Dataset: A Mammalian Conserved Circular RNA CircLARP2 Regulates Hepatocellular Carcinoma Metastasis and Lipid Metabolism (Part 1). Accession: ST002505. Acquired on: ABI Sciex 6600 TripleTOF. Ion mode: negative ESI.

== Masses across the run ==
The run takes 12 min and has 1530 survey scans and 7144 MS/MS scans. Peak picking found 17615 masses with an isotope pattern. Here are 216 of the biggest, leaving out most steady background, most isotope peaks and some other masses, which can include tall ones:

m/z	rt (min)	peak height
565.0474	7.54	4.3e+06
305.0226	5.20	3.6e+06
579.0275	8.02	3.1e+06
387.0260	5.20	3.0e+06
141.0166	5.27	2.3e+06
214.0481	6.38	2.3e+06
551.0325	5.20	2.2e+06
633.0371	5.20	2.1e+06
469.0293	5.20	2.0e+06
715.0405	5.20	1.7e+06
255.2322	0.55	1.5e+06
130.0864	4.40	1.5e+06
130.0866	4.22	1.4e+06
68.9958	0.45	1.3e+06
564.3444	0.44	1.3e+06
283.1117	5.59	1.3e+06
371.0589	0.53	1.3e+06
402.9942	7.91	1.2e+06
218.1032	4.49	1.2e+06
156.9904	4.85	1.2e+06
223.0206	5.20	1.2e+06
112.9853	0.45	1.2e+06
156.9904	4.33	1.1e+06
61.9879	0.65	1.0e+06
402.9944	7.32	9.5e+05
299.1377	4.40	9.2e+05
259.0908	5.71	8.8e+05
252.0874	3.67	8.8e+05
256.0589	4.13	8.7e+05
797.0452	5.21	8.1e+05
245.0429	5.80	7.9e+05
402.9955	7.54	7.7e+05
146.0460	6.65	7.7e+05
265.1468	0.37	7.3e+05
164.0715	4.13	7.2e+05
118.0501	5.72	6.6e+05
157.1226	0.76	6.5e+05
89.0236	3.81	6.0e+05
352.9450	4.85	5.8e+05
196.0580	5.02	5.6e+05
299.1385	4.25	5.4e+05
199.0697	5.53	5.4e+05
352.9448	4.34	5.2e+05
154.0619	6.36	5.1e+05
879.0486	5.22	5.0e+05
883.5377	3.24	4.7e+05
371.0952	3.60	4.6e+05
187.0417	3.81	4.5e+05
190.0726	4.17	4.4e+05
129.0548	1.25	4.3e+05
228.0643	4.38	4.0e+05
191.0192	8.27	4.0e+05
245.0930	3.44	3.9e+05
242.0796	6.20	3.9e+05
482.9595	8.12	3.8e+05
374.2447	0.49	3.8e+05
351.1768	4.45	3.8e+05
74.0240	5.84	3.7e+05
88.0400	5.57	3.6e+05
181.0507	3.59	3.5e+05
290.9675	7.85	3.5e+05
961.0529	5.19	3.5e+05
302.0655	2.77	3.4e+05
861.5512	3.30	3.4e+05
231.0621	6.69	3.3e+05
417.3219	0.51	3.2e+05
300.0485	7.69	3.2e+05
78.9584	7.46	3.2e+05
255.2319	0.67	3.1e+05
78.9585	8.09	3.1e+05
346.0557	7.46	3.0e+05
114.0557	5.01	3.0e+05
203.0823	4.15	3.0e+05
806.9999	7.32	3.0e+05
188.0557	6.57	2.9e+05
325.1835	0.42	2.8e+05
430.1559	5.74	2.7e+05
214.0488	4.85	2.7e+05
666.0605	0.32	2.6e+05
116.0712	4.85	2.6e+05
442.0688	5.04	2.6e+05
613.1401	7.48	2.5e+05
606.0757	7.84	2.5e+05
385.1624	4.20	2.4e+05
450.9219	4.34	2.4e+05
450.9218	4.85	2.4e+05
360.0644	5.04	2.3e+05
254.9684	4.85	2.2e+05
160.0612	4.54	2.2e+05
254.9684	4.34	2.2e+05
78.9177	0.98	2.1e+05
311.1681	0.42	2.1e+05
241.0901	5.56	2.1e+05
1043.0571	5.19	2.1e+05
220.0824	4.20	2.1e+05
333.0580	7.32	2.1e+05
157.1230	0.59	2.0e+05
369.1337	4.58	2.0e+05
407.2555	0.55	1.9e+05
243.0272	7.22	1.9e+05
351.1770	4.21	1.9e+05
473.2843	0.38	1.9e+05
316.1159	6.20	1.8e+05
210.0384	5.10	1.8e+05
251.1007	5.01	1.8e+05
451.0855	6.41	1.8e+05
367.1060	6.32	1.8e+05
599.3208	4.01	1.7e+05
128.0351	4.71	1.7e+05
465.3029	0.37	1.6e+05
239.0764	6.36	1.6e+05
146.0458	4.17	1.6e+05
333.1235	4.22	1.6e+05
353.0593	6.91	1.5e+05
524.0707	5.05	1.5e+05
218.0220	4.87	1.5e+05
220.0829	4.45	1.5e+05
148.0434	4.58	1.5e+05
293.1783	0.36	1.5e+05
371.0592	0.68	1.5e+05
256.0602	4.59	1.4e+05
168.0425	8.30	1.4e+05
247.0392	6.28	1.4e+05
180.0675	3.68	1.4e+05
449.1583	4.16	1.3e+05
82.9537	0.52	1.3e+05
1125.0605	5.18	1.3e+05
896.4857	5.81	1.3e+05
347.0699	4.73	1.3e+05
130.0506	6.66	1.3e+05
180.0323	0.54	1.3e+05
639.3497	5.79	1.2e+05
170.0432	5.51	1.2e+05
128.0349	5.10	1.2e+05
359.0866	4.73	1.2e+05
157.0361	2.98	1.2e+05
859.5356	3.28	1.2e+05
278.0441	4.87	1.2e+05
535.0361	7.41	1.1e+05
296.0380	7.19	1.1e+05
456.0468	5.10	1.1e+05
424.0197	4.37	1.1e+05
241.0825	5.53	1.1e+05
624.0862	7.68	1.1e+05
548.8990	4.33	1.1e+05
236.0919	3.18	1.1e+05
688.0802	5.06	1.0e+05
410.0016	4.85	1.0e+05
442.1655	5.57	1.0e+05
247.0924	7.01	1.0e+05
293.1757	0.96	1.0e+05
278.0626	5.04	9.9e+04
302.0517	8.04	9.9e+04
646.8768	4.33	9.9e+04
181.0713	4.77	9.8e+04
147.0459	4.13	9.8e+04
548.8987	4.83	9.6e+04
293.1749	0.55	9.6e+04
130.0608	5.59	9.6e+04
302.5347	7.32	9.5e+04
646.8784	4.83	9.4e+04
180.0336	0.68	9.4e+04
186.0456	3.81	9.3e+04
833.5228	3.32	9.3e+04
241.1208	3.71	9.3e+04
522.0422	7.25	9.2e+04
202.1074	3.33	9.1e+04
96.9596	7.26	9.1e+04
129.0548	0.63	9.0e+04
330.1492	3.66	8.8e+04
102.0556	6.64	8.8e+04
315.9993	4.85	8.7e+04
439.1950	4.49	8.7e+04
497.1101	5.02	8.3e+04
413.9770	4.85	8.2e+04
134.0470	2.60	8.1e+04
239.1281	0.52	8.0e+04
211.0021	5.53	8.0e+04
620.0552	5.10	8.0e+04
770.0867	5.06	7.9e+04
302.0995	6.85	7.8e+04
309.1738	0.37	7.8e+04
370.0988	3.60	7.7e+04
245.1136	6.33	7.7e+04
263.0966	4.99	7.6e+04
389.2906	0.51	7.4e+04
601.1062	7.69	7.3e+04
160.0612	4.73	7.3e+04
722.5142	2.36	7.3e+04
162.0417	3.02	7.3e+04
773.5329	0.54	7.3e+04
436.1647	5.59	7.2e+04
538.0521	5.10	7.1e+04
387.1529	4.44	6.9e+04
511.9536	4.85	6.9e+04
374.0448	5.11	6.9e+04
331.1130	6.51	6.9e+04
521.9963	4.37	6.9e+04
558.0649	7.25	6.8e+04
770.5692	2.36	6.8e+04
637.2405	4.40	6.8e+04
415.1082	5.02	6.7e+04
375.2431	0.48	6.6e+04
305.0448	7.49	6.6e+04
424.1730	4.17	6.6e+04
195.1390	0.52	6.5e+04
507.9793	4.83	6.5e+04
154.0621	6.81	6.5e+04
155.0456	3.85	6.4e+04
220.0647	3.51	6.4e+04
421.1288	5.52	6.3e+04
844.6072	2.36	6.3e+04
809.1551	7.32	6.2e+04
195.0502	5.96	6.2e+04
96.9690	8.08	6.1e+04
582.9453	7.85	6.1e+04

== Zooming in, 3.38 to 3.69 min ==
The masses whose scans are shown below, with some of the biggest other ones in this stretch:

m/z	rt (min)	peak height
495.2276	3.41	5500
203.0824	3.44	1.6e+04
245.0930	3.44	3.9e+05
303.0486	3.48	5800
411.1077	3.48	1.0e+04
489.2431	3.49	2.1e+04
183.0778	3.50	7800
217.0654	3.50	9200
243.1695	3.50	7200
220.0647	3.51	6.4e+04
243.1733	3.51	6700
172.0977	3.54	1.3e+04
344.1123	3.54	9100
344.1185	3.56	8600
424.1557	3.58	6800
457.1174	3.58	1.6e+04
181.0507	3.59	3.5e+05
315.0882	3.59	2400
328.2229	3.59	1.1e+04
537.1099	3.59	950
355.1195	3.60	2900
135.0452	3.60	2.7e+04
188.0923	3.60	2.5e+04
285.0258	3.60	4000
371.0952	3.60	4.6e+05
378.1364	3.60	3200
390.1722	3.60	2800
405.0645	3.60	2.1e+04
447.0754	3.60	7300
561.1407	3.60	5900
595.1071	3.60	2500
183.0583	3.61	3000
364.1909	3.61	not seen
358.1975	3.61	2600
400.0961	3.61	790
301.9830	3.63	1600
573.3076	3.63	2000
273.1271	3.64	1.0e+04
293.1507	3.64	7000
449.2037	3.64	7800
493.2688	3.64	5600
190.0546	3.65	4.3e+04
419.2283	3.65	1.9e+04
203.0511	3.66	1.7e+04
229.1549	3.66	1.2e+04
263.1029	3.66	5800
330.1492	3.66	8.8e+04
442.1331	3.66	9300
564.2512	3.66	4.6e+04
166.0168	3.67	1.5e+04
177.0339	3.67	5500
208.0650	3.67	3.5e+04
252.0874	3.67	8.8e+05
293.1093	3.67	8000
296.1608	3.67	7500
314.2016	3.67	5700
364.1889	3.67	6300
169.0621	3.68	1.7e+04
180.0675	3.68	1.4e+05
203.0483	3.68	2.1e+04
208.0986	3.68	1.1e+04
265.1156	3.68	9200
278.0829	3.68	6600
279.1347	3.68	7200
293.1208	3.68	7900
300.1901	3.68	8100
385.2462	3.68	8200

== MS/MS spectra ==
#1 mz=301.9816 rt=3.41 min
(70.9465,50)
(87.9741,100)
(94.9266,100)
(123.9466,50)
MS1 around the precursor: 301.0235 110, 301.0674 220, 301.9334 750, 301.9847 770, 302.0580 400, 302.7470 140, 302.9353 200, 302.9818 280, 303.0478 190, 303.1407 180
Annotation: Reads as inorganic or metal-containing ion. Estimated probability 0.65.

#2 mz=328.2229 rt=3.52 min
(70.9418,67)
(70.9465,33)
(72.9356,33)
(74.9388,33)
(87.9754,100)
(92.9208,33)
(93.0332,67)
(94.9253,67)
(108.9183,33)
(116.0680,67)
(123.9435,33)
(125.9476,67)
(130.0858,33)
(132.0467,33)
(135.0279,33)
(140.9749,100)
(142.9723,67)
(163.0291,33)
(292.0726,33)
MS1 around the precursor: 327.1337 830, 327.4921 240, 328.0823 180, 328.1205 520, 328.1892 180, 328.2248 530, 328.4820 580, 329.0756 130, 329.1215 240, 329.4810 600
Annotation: The ion is C16H30N3O4-. A better scan would help confirm this. Much of the strong signal is not assigned to this ion. The spectrum may be mixed.

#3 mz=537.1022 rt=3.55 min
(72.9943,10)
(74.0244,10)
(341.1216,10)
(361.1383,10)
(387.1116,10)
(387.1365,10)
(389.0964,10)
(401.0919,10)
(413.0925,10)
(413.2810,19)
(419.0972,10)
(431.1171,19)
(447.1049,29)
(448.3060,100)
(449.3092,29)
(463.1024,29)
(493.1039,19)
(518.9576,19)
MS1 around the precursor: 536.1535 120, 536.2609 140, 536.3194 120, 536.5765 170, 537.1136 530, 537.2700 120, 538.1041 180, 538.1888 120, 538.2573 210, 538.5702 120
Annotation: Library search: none. Formula: undetermined. Mass differences fit C2H2O3 to 463.1024. By mass alone: 74.0244 C2H4NO2-, 72.9943 C2HO3-.

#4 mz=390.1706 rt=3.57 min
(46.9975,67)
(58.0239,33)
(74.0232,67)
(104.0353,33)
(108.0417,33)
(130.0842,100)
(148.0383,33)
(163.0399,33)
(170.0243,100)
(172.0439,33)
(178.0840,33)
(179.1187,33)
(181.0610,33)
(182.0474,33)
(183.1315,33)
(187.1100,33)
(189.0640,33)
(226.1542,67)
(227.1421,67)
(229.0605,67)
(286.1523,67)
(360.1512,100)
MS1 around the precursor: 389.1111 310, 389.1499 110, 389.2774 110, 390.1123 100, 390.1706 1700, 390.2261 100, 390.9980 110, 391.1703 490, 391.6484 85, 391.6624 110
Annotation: Tentative composition C16H28N3O6S-. Another ion of the same compound would help confirm this. Estimated probability 0.65.
Peaks: m/z 286.1523 C13H22N2O5-•; m/z 229.0605 C9H11NO6-•; m/z 227.1421 C14H17N3-•; m/z 226.1542 C11H20N3O2-; m/z 187.1100 C8H15N2O3-; m/z 182.0474 C11H6N2O-•; m/z 181.0610 C8H9N2O3-; m/z 179.1187 C10H15N2O-; m/z 178.0840 C5H12N3O4-; m/z 172.0439 C7H10NO2S-; m/z 163.0399 C9H7O3-; m/z 104.0353 C3H6NO3-

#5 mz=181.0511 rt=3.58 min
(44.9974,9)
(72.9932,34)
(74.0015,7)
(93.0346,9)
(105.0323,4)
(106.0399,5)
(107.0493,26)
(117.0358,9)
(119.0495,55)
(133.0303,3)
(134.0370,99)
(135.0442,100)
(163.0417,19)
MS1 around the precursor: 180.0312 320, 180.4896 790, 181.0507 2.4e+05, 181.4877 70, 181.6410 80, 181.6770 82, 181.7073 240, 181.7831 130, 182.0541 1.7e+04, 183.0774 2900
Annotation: [M-H]-, C9H10O4, C(c1ccc(O)cc1)C(O)C(=O)O, Hydroxyphenyllactic acid [level 2]. Compound class: Phenylpropanoic acids.
Peaks: m/z 135.0442 C8H7O2-; m/z 134.0370 C8H6O2-•; m/z 133.0303 C8H5O2-; m/z 119.0495 C8H7O-; m/z 107.0493 C7H7O- from *Cc1ccc(O)cc1; m/z 93.0346 C6H5O- from *c1ccc(O)cc1; m/z 72.9932 C2HO3-

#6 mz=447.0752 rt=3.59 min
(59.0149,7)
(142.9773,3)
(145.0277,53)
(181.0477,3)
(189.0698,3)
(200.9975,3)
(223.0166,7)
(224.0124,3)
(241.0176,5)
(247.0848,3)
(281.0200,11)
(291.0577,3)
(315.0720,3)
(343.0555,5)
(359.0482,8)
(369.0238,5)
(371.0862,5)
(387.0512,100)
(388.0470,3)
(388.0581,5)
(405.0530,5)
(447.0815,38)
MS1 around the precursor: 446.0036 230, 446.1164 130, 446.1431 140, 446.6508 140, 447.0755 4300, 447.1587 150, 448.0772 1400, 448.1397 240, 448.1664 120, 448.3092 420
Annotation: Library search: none. Formula: undetermined. Mass differences fit C2H4O2 to 387.0512. By mass alone: 59.0149 C2H3O2-.

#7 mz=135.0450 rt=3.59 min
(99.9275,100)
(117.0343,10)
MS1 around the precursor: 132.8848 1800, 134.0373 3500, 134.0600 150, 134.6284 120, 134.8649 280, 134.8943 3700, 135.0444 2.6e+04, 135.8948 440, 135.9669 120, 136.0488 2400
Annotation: Comes out with scan 5, which has this ion among its fragments, so it may be a piece broken off in the ion source. Without that clue: Tentative composition C8H7O2-. A better scan would help confirm this. Much of the strong signal is not assigned to this ion.

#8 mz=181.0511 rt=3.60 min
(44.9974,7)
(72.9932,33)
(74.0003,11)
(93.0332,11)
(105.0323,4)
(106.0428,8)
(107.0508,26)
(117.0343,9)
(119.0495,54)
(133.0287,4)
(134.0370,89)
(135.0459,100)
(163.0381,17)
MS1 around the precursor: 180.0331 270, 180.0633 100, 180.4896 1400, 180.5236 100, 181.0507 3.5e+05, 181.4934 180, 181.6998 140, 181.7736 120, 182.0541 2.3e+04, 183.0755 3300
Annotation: Putatively Hydroxyphenyllactic acid (C9H10O4, [M-H]-): O=C(O)C(O)Cc1ccc(O)cc1.
Peaks: m/z 135.0459 C8H7O2-; m/z 134.0370 C8H6O2-•; m/z 133.0287 C8H5O2-; m/z 119.0495 C8H7O-; m/z 117.0343 C8H5O-; m/z 107.0508 C7H7O- from *Cc1ccc(O)cc1; m/z 72.9932 C2HO3-

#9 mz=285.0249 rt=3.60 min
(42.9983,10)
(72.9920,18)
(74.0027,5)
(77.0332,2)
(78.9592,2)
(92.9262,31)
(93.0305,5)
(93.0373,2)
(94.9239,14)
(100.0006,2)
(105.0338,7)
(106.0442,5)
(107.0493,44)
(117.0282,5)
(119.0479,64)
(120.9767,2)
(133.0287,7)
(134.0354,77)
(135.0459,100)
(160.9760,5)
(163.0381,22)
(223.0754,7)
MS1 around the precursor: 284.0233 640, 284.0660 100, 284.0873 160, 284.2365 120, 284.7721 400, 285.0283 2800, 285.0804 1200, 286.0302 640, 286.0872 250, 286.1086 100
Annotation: Tentative composition C11H9O9-. Much of the strong signal is not assigned to this ion.

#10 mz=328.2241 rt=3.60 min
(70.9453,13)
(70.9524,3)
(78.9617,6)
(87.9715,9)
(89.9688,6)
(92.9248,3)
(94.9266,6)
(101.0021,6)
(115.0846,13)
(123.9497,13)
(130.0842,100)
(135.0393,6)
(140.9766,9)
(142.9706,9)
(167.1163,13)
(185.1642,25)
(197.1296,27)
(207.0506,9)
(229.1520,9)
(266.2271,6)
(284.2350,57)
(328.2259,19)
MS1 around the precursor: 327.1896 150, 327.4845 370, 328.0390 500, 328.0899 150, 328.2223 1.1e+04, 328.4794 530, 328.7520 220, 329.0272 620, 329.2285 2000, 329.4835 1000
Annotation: The ion is C16H30N3O4-. A better scan would help confirm this.

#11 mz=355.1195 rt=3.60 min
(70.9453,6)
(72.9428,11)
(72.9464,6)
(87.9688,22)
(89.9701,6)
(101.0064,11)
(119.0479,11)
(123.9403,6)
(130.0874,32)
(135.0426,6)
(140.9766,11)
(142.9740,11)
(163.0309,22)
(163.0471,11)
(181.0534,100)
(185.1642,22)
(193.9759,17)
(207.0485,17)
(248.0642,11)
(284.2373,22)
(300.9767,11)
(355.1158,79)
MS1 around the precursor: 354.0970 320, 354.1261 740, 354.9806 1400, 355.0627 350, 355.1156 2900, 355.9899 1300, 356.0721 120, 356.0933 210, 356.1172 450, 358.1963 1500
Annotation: Tentative composition C20H19O6-. A better scan would help confirm this. Much of the strong signal is not assigned to this ion.

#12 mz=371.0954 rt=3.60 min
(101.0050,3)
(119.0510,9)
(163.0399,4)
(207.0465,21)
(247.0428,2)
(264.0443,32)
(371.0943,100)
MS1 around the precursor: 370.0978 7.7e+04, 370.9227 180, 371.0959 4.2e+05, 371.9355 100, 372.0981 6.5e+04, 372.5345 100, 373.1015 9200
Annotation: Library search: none. Candidate ion formulas, none certain: C20H16FO6-, score 0.28.

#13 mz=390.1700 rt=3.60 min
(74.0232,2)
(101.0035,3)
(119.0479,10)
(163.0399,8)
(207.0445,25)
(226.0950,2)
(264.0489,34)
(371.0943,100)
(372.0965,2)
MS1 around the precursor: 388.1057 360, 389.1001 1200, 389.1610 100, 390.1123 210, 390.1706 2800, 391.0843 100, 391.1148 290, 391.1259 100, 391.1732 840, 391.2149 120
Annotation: Tentative composition C16H28N3O6S-. Another ion of the same compound would help confirm this. Much of the strong signal is not assigned to this ion.

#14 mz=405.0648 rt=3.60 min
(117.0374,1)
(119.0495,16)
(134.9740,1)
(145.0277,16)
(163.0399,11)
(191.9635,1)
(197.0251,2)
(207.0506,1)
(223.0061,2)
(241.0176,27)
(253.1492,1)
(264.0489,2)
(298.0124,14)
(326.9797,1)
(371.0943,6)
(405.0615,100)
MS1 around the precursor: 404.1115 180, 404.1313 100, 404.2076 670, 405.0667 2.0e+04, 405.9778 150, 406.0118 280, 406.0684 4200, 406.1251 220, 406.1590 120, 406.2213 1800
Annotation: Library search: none. Candidate ion formulas, none certain: C13H18N4O7PS-, score 0.09.

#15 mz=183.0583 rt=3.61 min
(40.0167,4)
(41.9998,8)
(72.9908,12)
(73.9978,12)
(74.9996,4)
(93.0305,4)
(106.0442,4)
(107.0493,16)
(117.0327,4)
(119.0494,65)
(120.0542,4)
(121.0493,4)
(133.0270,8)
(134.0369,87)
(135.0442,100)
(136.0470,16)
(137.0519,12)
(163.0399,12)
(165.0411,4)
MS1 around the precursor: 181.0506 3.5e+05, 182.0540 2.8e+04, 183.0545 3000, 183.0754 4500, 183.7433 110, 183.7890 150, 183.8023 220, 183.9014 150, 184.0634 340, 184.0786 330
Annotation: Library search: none. Candidate ion formulas, none certain: C9H12O2P-, score 0.18. Mass differences fit CH2O2 to 137.0519.

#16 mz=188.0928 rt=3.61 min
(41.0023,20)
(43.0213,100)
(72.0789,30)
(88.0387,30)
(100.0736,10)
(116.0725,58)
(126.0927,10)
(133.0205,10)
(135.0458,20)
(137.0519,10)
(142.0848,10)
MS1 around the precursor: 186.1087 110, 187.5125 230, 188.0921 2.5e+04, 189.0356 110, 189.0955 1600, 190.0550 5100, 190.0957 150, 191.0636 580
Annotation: Tentative composition C8H14NO4-. A better scan would help confirm this. Much of the strong signal is not assigned to this ion.

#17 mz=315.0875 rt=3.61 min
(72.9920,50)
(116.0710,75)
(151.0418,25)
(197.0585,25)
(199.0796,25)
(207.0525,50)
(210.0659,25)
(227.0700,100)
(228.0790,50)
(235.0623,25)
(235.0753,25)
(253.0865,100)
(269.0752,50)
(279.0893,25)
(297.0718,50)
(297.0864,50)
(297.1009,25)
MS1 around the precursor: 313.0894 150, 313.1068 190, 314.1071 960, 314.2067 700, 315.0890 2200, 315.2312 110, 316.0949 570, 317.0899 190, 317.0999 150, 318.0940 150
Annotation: Tentative composition C17H15O6-. Much of the strong signal is not assigned to this ion.

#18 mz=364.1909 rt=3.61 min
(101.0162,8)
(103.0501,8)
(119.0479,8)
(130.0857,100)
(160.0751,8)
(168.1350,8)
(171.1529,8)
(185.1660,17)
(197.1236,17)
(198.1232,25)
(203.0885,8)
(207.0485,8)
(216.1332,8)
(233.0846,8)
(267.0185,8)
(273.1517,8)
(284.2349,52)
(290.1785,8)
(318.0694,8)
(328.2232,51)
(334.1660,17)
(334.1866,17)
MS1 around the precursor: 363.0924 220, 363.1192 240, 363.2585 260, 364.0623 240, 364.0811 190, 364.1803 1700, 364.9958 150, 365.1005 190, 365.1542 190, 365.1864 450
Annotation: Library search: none. Formula: undetermined. Mass differences fit SO3 to 284.2349. By mass alone: 103.0501 C3H7N2O2-.

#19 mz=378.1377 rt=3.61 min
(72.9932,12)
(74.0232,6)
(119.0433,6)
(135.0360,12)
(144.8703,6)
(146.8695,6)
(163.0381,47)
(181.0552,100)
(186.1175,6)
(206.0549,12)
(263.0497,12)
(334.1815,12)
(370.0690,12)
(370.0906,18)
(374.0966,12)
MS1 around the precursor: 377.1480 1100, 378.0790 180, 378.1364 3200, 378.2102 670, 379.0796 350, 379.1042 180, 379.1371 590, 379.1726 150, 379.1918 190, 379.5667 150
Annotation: Tentative composition C22H20NO5-. A better scan would help confirm this. Much of the strong signal is not assigned to this ion.

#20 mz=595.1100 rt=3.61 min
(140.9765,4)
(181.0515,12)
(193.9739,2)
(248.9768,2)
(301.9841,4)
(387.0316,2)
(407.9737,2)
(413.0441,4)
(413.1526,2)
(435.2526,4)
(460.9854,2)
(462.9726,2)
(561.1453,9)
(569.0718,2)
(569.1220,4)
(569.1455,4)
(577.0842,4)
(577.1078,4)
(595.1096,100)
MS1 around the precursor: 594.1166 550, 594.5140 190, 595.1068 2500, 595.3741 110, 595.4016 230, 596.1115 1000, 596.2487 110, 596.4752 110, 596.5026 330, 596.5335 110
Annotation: Tentative composition C29H23O14-. Another ion of the same compound would help confirm this.

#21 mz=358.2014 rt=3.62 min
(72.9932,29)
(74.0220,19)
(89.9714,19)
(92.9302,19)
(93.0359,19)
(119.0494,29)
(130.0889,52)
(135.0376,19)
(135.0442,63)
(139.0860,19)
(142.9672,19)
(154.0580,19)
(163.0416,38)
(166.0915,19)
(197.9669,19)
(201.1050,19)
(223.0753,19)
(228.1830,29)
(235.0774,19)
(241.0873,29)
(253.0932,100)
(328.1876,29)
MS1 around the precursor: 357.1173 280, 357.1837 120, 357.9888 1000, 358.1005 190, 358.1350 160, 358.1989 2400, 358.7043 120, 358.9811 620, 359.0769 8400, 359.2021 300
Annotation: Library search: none. Formula: undetermined. By mass alone: 72.9932 C2HO3-.

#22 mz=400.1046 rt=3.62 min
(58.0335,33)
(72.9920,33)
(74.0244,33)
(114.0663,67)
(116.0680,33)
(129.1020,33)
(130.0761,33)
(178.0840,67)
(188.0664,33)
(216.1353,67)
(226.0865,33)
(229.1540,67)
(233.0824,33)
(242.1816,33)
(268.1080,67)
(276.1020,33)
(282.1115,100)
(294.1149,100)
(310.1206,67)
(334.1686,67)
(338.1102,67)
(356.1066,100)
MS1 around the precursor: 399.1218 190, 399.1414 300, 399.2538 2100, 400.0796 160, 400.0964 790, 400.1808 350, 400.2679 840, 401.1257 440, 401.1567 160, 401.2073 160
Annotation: Tentative composition C20H18NO8-.

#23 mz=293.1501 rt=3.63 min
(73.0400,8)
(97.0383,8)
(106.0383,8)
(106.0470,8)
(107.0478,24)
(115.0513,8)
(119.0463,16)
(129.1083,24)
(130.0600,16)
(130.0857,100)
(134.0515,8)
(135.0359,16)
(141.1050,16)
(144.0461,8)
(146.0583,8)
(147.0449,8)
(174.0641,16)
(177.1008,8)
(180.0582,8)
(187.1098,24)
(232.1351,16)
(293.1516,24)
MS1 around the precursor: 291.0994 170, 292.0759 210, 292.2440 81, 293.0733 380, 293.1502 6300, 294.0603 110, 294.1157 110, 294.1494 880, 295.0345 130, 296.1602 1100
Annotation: Tentative composition C15H21N2O4-. Much of the strong signal is not assigned to this ion.

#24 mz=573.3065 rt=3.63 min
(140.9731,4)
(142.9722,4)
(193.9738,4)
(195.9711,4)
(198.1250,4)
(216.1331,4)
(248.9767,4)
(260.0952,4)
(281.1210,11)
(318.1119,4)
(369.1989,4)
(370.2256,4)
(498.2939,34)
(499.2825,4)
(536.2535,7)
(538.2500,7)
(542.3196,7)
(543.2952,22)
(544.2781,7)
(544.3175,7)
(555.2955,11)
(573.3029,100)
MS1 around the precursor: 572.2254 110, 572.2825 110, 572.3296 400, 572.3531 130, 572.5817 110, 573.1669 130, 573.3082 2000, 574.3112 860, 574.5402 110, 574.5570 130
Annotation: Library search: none. Formula: undetermined. Mass differences fit H2O to 555.2955, CH2O to 543.2952, C8H13NO5 to 370.2256.

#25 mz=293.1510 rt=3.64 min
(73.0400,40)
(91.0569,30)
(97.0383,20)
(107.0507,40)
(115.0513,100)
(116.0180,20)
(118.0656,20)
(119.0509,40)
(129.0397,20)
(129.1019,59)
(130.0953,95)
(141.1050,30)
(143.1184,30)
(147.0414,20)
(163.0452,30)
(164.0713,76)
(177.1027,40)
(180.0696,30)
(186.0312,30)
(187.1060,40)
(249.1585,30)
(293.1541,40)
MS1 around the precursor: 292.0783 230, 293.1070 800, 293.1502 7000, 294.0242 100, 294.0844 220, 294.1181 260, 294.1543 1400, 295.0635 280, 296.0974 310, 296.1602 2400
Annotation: Tentative composition C15H21N2O4-. Estimated probability 0.61. Likely class: Carboxylic acids and derivatives.
Candidates for C15H22N2O4 [M-H]-, with the chance of each: 0.22 H-Leu-Tyr-OH, CC(C)CC(N)C(=O)NC(Cc1ccc(O)cc1)C(=O)O; 0.05 Ile-Tyr, CCC(C)C(N)C(=O)NC(Cc1ccc(O)cc1)C(=O)O; 0.04 2-(6-aminohexanoylamino)-3-(4-hydroxyphenyl)propanoic acid, NCCCCCC(=O)NC(Cc1ccc(O)cc1)C(=O)O; 0.69 not listed
Peaks: m/z 180.0696 C12H8N2-•; m/z 177.1027 C10H13N2O-; m/z 164.0713 C9H10NO2-; m/z 147.0414 C4H7N2O4-; m/z 143.1184 C7H15N2O-; m/z 129.1019 C6H13N2O-; m/z 119.0509 C8H7O-; m/z 118.0656 C8H8N-; m/z 115.0513 C4H7N2O2-; m/z 107.0507 C7H7O-; m/z 73.0400 C2H5N2O-

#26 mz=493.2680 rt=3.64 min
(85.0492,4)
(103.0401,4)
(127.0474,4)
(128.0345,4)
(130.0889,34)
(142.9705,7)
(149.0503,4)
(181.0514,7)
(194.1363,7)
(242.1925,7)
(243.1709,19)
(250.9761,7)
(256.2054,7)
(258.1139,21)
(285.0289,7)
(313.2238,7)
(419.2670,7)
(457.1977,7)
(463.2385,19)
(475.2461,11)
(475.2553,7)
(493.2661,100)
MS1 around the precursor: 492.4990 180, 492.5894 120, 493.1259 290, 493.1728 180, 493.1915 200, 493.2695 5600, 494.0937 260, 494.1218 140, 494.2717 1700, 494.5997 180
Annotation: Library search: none. Formula: undetermined. Mass differences fit H2O to 475.2553, C2H2O3 to 419.2670. By mass alone: 103.0401 C4H7O3-.

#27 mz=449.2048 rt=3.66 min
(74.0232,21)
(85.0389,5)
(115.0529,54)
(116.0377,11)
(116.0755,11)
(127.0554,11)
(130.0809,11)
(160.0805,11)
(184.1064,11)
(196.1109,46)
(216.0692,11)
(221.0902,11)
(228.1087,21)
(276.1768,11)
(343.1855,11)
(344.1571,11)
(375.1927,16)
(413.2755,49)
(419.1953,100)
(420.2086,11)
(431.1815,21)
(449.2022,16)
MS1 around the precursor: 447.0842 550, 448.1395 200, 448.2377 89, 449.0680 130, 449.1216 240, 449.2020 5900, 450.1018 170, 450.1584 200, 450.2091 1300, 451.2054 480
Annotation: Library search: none. Formula: undetermined. Mass differences fit CH2O to 419.1953. By mass alone: 127.0554 C10H7-.

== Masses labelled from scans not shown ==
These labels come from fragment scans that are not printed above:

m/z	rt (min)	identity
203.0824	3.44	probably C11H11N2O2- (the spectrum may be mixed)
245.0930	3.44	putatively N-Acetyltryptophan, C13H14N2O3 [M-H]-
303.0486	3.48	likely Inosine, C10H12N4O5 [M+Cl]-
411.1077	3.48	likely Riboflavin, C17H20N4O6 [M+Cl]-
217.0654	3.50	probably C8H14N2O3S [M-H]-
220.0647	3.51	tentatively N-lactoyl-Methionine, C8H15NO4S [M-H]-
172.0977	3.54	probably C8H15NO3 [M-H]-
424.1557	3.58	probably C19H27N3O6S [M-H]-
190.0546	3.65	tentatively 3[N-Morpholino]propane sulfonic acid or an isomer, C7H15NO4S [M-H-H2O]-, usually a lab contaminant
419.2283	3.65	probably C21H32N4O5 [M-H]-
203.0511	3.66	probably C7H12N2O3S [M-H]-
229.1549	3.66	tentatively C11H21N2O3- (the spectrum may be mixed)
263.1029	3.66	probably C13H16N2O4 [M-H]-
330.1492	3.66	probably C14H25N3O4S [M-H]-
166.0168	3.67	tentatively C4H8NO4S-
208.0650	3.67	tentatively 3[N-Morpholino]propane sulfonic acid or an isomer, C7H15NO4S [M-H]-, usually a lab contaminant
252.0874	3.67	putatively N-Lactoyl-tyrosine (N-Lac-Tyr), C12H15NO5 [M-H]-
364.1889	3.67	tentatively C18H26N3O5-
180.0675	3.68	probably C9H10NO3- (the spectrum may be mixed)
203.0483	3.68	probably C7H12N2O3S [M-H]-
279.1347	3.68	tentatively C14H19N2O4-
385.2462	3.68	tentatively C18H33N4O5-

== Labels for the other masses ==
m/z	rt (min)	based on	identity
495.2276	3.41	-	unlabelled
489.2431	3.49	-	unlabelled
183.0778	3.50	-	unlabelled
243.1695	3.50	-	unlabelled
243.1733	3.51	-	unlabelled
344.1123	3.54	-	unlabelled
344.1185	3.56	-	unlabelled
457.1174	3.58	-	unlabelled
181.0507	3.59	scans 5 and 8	putatively Hydroxyphenyllactic acid, C9H10O4 [M-H]-
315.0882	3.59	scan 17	tentatively C17H15O6- (the spectrum may be mixed)
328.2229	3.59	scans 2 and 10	probably C16H30N3O4- (the spectrum may be mixed)
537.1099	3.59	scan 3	unlabelled
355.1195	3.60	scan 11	tentatively C20H19O6- (the spectrum may be mixed)
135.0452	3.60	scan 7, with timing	C8H7O2-, probably an in-source fragment of the molecule that gives 181.0507 (putatively Hydroxyphenyllactic acid)
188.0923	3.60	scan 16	tentatively C8H14NO4- (the spectrum may be mixed)
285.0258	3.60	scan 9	tentatively C11H9O9- (the spectrum may be mixed)
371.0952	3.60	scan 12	unlabelled
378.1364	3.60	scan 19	tentatively C22H20NO5- (the spectrum may be mixed)
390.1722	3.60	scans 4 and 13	tentatively C16H28N3O6S-
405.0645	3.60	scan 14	unlabelled
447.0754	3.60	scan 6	unlabelled
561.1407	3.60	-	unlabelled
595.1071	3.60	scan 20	tentatively C29H23O14-
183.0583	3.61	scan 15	unlabelled
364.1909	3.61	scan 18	unlabelled
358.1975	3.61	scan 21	unlabelled
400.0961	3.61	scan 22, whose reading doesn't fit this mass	unlabelled
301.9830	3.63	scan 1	probably an inorganic or metal-containing ion
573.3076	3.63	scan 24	unlabelled
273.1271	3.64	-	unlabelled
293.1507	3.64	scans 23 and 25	tentatively C15H21N2O4- (the spectrum may be mixed)
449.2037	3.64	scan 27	unlabelled
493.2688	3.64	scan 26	unlabelled
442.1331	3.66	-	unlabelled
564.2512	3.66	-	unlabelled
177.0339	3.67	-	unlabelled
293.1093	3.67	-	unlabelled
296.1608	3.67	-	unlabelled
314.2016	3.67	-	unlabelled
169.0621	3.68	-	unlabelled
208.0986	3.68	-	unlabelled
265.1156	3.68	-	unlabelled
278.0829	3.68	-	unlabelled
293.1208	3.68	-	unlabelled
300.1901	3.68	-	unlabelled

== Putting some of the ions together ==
- At 3.59 min, 2 masses probably come from one molecule, putatively Hydroxyphenyllactic acid (C9H10O4): 181.0507 [M-H]- and 135.0452 fragment.